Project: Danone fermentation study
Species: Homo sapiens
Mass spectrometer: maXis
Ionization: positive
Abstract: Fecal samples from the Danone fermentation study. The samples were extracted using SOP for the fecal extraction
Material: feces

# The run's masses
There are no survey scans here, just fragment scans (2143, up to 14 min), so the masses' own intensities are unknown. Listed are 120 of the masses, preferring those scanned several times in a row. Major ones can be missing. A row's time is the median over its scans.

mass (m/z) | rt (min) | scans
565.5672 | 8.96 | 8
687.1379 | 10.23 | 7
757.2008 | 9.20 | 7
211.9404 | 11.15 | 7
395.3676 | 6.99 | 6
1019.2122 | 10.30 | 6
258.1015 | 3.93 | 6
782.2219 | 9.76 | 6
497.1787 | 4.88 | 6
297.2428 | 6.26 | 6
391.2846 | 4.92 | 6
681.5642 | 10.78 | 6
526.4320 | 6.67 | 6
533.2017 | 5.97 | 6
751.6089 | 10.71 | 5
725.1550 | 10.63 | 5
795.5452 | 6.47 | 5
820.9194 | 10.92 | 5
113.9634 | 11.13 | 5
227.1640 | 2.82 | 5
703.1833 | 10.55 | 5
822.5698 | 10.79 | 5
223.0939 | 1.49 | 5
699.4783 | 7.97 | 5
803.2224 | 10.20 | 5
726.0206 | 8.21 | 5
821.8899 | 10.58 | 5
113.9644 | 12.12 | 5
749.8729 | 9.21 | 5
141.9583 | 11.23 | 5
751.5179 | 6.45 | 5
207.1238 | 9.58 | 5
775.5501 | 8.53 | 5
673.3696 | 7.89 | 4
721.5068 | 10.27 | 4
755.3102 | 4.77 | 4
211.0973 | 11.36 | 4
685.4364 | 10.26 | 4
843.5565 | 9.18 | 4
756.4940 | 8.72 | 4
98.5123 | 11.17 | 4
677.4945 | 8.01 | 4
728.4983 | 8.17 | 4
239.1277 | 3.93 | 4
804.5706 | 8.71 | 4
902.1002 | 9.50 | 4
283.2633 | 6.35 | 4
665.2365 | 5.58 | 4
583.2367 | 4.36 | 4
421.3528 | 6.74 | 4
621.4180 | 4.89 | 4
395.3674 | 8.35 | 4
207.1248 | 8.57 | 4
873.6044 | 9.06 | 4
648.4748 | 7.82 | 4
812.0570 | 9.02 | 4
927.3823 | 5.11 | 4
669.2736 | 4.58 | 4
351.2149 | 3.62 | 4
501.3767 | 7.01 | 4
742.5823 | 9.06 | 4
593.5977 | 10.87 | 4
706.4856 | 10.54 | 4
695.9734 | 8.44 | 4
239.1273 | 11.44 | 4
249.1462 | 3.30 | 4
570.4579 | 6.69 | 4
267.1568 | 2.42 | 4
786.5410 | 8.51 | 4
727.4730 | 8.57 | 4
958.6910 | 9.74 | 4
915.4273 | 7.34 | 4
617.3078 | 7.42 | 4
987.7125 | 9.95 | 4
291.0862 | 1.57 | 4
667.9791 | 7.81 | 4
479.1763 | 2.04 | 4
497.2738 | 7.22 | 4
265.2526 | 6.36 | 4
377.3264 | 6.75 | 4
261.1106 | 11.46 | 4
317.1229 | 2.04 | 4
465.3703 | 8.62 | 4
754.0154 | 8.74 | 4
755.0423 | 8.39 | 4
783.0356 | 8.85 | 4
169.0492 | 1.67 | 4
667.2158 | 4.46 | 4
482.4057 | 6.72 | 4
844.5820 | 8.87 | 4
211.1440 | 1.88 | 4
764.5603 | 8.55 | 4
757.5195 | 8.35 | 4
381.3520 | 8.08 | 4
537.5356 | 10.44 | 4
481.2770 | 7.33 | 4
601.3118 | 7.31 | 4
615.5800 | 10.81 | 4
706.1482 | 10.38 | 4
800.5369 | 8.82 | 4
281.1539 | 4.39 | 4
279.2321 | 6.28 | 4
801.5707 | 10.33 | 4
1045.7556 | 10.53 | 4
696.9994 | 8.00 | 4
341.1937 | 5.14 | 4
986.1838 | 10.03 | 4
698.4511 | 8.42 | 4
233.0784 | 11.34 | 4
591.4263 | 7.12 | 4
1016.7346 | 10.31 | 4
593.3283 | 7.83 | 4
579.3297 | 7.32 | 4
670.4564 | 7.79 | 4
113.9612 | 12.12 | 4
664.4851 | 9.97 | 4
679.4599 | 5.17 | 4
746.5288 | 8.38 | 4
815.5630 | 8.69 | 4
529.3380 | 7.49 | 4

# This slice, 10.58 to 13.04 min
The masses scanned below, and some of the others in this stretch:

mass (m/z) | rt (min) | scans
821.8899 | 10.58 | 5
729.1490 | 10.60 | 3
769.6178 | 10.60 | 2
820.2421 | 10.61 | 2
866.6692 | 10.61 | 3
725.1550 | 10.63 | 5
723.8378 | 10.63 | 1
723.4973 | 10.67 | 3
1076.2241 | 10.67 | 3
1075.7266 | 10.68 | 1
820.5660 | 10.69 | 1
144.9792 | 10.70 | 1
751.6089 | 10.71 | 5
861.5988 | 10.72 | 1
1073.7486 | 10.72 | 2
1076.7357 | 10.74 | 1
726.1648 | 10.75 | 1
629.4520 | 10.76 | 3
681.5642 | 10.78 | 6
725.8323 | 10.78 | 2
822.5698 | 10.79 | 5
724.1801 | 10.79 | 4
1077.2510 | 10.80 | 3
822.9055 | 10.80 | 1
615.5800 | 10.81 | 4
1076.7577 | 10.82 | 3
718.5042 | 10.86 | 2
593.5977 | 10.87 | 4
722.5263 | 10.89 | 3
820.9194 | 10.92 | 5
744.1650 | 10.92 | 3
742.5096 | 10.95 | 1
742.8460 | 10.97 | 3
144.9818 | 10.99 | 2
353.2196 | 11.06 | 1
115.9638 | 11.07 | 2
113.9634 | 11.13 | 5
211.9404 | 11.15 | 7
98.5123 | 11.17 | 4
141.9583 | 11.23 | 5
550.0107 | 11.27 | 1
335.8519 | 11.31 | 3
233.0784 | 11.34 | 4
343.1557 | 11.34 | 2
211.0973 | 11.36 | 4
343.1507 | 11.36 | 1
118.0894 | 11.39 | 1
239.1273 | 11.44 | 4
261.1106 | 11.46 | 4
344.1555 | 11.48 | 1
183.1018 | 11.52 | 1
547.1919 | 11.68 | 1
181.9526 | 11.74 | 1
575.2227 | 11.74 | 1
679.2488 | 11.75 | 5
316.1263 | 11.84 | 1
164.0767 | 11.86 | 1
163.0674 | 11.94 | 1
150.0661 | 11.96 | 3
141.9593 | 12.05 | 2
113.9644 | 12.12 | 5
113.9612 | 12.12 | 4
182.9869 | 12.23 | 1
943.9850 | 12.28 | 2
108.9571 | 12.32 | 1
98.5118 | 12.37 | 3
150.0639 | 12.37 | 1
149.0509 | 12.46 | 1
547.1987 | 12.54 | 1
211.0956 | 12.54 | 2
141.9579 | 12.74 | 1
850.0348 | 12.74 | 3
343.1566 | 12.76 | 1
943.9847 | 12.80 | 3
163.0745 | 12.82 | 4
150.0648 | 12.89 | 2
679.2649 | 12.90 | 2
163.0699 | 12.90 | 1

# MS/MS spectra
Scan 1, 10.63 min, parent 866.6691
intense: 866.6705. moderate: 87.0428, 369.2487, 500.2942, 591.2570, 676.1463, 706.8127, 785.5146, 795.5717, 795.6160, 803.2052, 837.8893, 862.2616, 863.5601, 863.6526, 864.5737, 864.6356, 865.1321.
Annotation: Ion formula probably C48H93NNaO10+. Another ion of the same compound would help confirm this.

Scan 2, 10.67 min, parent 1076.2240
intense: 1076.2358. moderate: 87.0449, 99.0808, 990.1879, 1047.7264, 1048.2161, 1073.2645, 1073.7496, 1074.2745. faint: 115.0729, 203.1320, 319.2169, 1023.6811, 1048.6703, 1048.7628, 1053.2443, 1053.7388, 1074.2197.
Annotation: Fragments with one fitting formula: 99.0808 C6H11O+, 87.0449 C4H7O2+. No confident formula. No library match.

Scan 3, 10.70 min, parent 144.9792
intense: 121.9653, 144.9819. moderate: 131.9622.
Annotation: Reads as inorganic or metal-containing ion. Estimated probability 0.80.

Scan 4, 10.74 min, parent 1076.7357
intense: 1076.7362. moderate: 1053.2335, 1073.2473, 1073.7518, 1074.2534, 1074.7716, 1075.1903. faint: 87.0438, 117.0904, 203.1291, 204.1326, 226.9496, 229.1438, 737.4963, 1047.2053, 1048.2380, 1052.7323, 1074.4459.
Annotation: Ion formula probably C59H102N3O14+.

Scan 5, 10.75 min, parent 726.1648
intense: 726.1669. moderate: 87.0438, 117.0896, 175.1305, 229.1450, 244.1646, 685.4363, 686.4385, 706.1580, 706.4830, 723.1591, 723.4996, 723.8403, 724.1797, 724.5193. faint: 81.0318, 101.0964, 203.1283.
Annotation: Mass differences fit HF to 706.1580. Fragments with one fitting formula: 101.0964 C6H13O+, 87.0438 C4H7O2+. No confident formula. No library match.

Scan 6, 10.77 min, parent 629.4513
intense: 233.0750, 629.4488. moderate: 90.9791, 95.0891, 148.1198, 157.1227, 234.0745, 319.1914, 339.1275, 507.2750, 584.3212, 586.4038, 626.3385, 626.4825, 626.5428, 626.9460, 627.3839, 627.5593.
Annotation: Ion formula probably C37H61N2O6+. A better scan would help confirm this.

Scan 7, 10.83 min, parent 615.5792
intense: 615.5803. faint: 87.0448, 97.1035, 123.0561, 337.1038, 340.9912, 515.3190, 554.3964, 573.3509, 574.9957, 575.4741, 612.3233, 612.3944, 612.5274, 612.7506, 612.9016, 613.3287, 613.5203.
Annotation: Ion formula probably C38H76N2NaO2+. Another ion of the same compound would help confirm this.

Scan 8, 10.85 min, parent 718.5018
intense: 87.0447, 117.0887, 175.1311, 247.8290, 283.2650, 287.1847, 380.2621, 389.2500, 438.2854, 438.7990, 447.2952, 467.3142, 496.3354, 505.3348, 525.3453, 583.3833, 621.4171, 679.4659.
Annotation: Fragments with one fitting formula: 87.0447 C4H7O2+. No confident formula. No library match.

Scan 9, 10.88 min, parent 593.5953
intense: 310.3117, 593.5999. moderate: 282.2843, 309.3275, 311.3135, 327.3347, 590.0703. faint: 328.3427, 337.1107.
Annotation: [M+H]+ of C38H76N2O2; a weak lead is CCCCCCCCCCCCCCCCCC(=O)NCCNC(=O)CCCCCCCCCCCCCCCCC or something close to it. A better scan would help confirm this. Estimated probability 0.66.
Assigned peaks: 593.5999 = C38H77N2O2+ (precursor) | 310.3117 = C20H40NO+ | 309.3275 = C20H41N2+

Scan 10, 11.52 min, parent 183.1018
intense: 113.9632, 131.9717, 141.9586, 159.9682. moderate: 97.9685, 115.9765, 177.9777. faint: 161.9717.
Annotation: Reads as inorganic or metal-containing ion. Estimated probability 0.80.

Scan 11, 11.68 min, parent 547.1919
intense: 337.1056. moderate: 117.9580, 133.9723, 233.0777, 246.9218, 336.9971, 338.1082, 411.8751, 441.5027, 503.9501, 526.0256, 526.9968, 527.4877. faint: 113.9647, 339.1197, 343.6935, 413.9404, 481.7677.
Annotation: Ion formula probably C30H31N2O6S+. A better scan would help confirm this. Estimated probability 0.72.
Assigned peaks: 339.1197 = C24H19S+ | 233.0777 = C8H13N2O6+ | 133.9723 = C2NO6+ | 113.9647 = C3NO2S+
Ranked candidates for C30H30N2O6S [M+H]+: CCOC(Cc1ccc(OCc2ccc(Sc3ccc(-c4cc(C(=O)NC)no4)cc3)cc2C)cc1)C(=O)O (14%) | none of these (86%)

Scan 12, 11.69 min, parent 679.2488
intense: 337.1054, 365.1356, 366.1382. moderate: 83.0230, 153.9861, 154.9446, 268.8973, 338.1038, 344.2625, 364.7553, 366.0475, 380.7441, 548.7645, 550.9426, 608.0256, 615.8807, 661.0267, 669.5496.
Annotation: Ion formula probably C35H35N8O5S+. A better scan would help confirm this. Estimated probability 0.72.
Ranked candidates for C35H34N8O5S [M+H]+: [C-]#[N+]C(=Cc1cc2c(s1)-c1ccc(N(C)CCOC(=O)NCc3ccc(COc4nc(N)nc5nc[nH]c45)cc3)cc1C2(C)C)C(=O)OC (13%) | COC(=O)C(C#N)=Cc1cc2c(s1)-c1ccc(N(C)CCOC(=O)NCc3ccc(COc4nc(N)nc5nc[nH]c45)cc3)cc1C2(C)C (7%) | none of these (80%)

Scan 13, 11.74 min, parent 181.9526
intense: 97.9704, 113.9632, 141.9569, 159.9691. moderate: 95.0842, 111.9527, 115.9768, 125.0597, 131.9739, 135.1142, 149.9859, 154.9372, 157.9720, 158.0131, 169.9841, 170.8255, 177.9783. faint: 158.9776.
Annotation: Reads as inorganic or metal-containing ion. Estimated probability 0.80.

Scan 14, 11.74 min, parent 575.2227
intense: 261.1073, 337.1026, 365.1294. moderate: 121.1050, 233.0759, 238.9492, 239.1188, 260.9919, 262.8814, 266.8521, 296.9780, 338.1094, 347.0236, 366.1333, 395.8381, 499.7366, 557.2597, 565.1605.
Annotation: Ion formula probably C31H36NaO9+. A better scan would help confirm this.

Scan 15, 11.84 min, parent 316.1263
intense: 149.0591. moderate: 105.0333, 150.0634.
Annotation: Likely Diethylene glycol dibenzoate, O=C(OCCOCCOC(=O)c1ccccc1)c1ccccc1 (C18H18O5, [M+H]+). The selected precursor is its M+1 isotope peak. Estimated probability 0.75.

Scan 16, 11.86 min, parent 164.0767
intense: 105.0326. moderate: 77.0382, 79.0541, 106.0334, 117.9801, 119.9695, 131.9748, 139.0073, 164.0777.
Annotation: No confident formula. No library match.

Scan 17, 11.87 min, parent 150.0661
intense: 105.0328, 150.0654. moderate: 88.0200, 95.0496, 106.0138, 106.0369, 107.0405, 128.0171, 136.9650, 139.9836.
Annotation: The ion is C7H8N3O+. A better scan would help confirm this.

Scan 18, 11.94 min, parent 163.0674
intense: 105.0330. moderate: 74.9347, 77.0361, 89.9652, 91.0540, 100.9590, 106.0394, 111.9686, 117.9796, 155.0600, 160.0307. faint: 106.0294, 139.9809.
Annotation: No confident formula. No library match.

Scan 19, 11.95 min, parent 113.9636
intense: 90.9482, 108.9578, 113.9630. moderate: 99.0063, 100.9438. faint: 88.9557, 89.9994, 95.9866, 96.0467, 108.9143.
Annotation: Reads as inorganic or metal-containing ion. Estimated probability 0.80.

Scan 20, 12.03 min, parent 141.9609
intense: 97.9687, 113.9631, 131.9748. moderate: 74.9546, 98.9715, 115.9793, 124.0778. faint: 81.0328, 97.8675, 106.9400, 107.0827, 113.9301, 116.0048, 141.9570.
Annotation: Reads as inorganic or metal-containing ion. Estimated probability 0.80.

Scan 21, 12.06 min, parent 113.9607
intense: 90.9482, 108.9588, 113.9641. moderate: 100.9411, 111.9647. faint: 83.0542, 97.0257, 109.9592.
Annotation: Reads as inorganic or metal-containing ion. Estimated probability 0.80.

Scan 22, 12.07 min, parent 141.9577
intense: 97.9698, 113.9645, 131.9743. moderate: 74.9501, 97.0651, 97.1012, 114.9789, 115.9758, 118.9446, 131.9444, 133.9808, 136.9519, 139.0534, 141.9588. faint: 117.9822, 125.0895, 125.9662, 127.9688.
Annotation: Reads as inorganic or metal-containing ion. Estimated probability 0.80.

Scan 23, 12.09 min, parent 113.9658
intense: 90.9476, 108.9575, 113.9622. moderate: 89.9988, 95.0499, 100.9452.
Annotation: Reads as inorganic or metal-containing ion. A better scan would help confirm this. Estimated probability 0.63.

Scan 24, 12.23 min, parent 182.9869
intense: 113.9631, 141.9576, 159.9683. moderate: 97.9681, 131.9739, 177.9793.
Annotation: Reads as inorganic or metal-containing ion. Estimated probability 0.80.

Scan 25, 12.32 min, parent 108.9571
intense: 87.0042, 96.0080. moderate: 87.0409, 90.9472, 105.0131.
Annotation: Mass differences fit H2O to 90.9472. No confident formula. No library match.

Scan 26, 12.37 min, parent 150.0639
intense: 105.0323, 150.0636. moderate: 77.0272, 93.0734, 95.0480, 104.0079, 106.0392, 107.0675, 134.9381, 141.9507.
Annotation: Ion formula probably C9H9O2+. The selected precursor is its M+1 isotope peak.

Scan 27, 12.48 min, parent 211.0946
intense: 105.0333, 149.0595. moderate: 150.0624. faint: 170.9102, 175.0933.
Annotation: Ion formula probably C9H16NaO4+. A better scan would help confirm this.

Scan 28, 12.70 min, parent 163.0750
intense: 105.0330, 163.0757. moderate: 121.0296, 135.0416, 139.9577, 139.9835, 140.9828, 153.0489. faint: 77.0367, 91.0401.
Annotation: Likely formula C10H10O2 ([M+H]+, ion C10H11O2+). Estimated probability 0.82.
Assigned peaks: 163.0757 = C10H11O2+ (precursor) | 105.0330 = C7H5O+ (loss of C3H6O)
Ranked candidates for C10H10O2 [M+H]+: 1-hexa-1,3,5-triynoxybutan-2-ol, C#CC#CC#COCC(O)CC (27%) | 1-(7-methoxycyclohepta-1,3,4,6-tetraen-1-yl)ethanone, COC1=CC=C=CC=C1C(C)=O (14%) | Benzoylacetone, CC(=O)CC(=O)c1ccccc1 (13%) | Allyl benzoate, C=CCOC(=O)c1ccccc1 (5%) | none of these (41%)

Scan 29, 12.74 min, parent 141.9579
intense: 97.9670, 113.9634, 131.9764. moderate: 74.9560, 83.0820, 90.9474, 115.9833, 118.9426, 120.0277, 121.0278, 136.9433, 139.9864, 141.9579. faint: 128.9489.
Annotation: Reads as inorganic or metal-containing ion. Estimated probability 0.80.

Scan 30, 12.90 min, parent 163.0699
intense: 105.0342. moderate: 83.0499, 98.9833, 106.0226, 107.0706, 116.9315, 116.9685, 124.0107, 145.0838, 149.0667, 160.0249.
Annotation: Fragments with one fitting formula: 107.0706 C4H11O3+. No confident formula. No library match.

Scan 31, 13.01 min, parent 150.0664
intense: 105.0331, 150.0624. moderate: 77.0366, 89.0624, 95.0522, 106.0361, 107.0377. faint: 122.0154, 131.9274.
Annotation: The ion is C7H8N3O+. A better scan would help confirm this.

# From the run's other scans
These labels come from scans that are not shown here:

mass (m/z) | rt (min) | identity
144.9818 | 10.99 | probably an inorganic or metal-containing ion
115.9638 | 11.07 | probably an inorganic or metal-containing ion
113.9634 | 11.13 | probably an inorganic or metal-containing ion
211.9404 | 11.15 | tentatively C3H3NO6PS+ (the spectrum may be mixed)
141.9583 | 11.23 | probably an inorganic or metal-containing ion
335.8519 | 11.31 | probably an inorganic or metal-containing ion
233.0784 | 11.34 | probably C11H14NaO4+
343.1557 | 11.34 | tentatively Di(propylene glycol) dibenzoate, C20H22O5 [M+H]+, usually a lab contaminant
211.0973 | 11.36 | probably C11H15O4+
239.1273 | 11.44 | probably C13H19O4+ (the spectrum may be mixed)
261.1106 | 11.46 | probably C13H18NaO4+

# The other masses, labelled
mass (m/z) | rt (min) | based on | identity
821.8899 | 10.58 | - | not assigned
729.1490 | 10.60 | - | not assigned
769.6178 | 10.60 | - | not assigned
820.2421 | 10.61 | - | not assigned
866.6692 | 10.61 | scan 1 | tentatively C48H93NNaO10+
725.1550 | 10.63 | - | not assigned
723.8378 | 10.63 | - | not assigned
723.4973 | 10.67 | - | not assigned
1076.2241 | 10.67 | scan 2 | not assigned
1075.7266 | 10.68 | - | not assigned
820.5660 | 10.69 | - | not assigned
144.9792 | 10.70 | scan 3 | probably an inorganic or metal-containing ion
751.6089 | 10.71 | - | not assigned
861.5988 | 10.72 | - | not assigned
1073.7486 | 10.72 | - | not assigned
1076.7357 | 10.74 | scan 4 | tentatively C59H102N3O14+
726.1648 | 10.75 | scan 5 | not assigned
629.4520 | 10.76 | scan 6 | tentatively C37H61N2O6+
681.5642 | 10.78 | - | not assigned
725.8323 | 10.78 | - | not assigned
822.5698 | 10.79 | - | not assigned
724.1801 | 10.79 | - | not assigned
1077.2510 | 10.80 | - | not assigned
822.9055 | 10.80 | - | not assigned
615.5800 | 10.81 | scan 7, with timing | probably [M+Na]+ of the molecule that gives 593.5977 (C38H76N2O2), usually a lab contaminant
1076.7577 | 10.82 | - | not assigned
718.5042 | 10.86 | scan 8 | not assigned
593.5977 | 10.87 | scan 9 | tentatively CCCCCCCCCCCCCCCCCC(=O)NCCNC(=O)CCCCCCCCCCCCCCCCC or an isomer, C38H76N2O2 [M+H]+, usually a lab contaminant
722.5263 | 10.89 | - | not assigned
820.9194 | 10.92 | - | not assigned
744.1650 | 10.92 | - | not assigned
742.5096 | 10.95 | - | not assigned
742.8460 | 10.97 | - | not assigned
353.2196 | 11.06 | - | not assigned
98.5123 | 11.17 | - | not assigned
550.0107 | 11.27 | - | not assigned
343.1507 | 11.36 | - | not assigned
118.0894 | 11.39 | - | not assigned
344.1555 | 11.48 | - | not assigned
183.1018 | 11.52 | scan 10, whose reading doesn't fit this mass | not assigned
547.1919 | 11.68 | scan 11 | tentatively C30H31N2O6S+
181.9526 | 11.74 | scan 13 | probably an inorganic or metal-containing ion
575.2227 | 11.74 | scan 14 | tentatively C31H36NaO9+
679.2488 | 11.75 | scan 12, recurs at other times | tentatively C35H35N8O5S+ (perhaps background, or a peak's tail)
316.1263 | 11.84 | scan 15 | perhaps an isotope peak of C18H19O5+
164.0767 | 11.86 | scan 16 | not assigned
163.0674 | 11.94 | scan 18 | not assigned
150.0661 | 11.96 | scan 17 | probably C7H8N3O+
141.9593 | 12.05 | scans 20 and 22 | probably an inorganic or metal-containing ion
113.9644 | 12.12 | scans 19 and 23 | probably an inorganic or metal-containing ion
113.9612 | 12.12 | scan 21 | probably an inorganic or metal-containing ion
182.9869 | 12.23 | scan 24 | probably an inorganic or metal-containing ion
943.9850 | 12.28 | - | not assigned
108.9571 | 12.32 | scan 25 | not assigned
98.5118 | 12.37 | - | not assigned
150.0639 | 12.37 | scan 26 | perhaps an isotope peak of C9H9O2+
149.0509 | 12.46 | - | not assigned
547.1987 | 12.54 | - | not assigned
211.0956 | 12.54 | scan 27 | tentatively C9H16NaO4+
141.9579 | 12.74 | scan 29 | probably an inorganic or metal-containing ion
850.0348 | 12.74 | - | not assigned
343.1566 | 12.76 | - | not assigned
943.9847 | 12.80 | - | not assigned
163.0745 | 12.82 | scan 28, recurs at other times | probably C10H10O2 [M+H]+ (perhaps background, or a peak's tail)
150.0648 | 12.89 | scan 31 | probably C7H8N3O+
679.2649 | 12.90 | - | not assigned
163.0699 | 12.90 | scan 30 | not assigned

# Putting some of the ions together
- At 10.87 min, 2 masses probably come from one molecule, tentatively CCCCCCCCCCCCCCCCCC(=O)NCCNC(=O)CCCCCCCCCCCCCCCCC or an isomer (C38H76N2O2), usually a lab contaminant: 593.5977 [M+H]+ and 615.5800 [M+Na]+.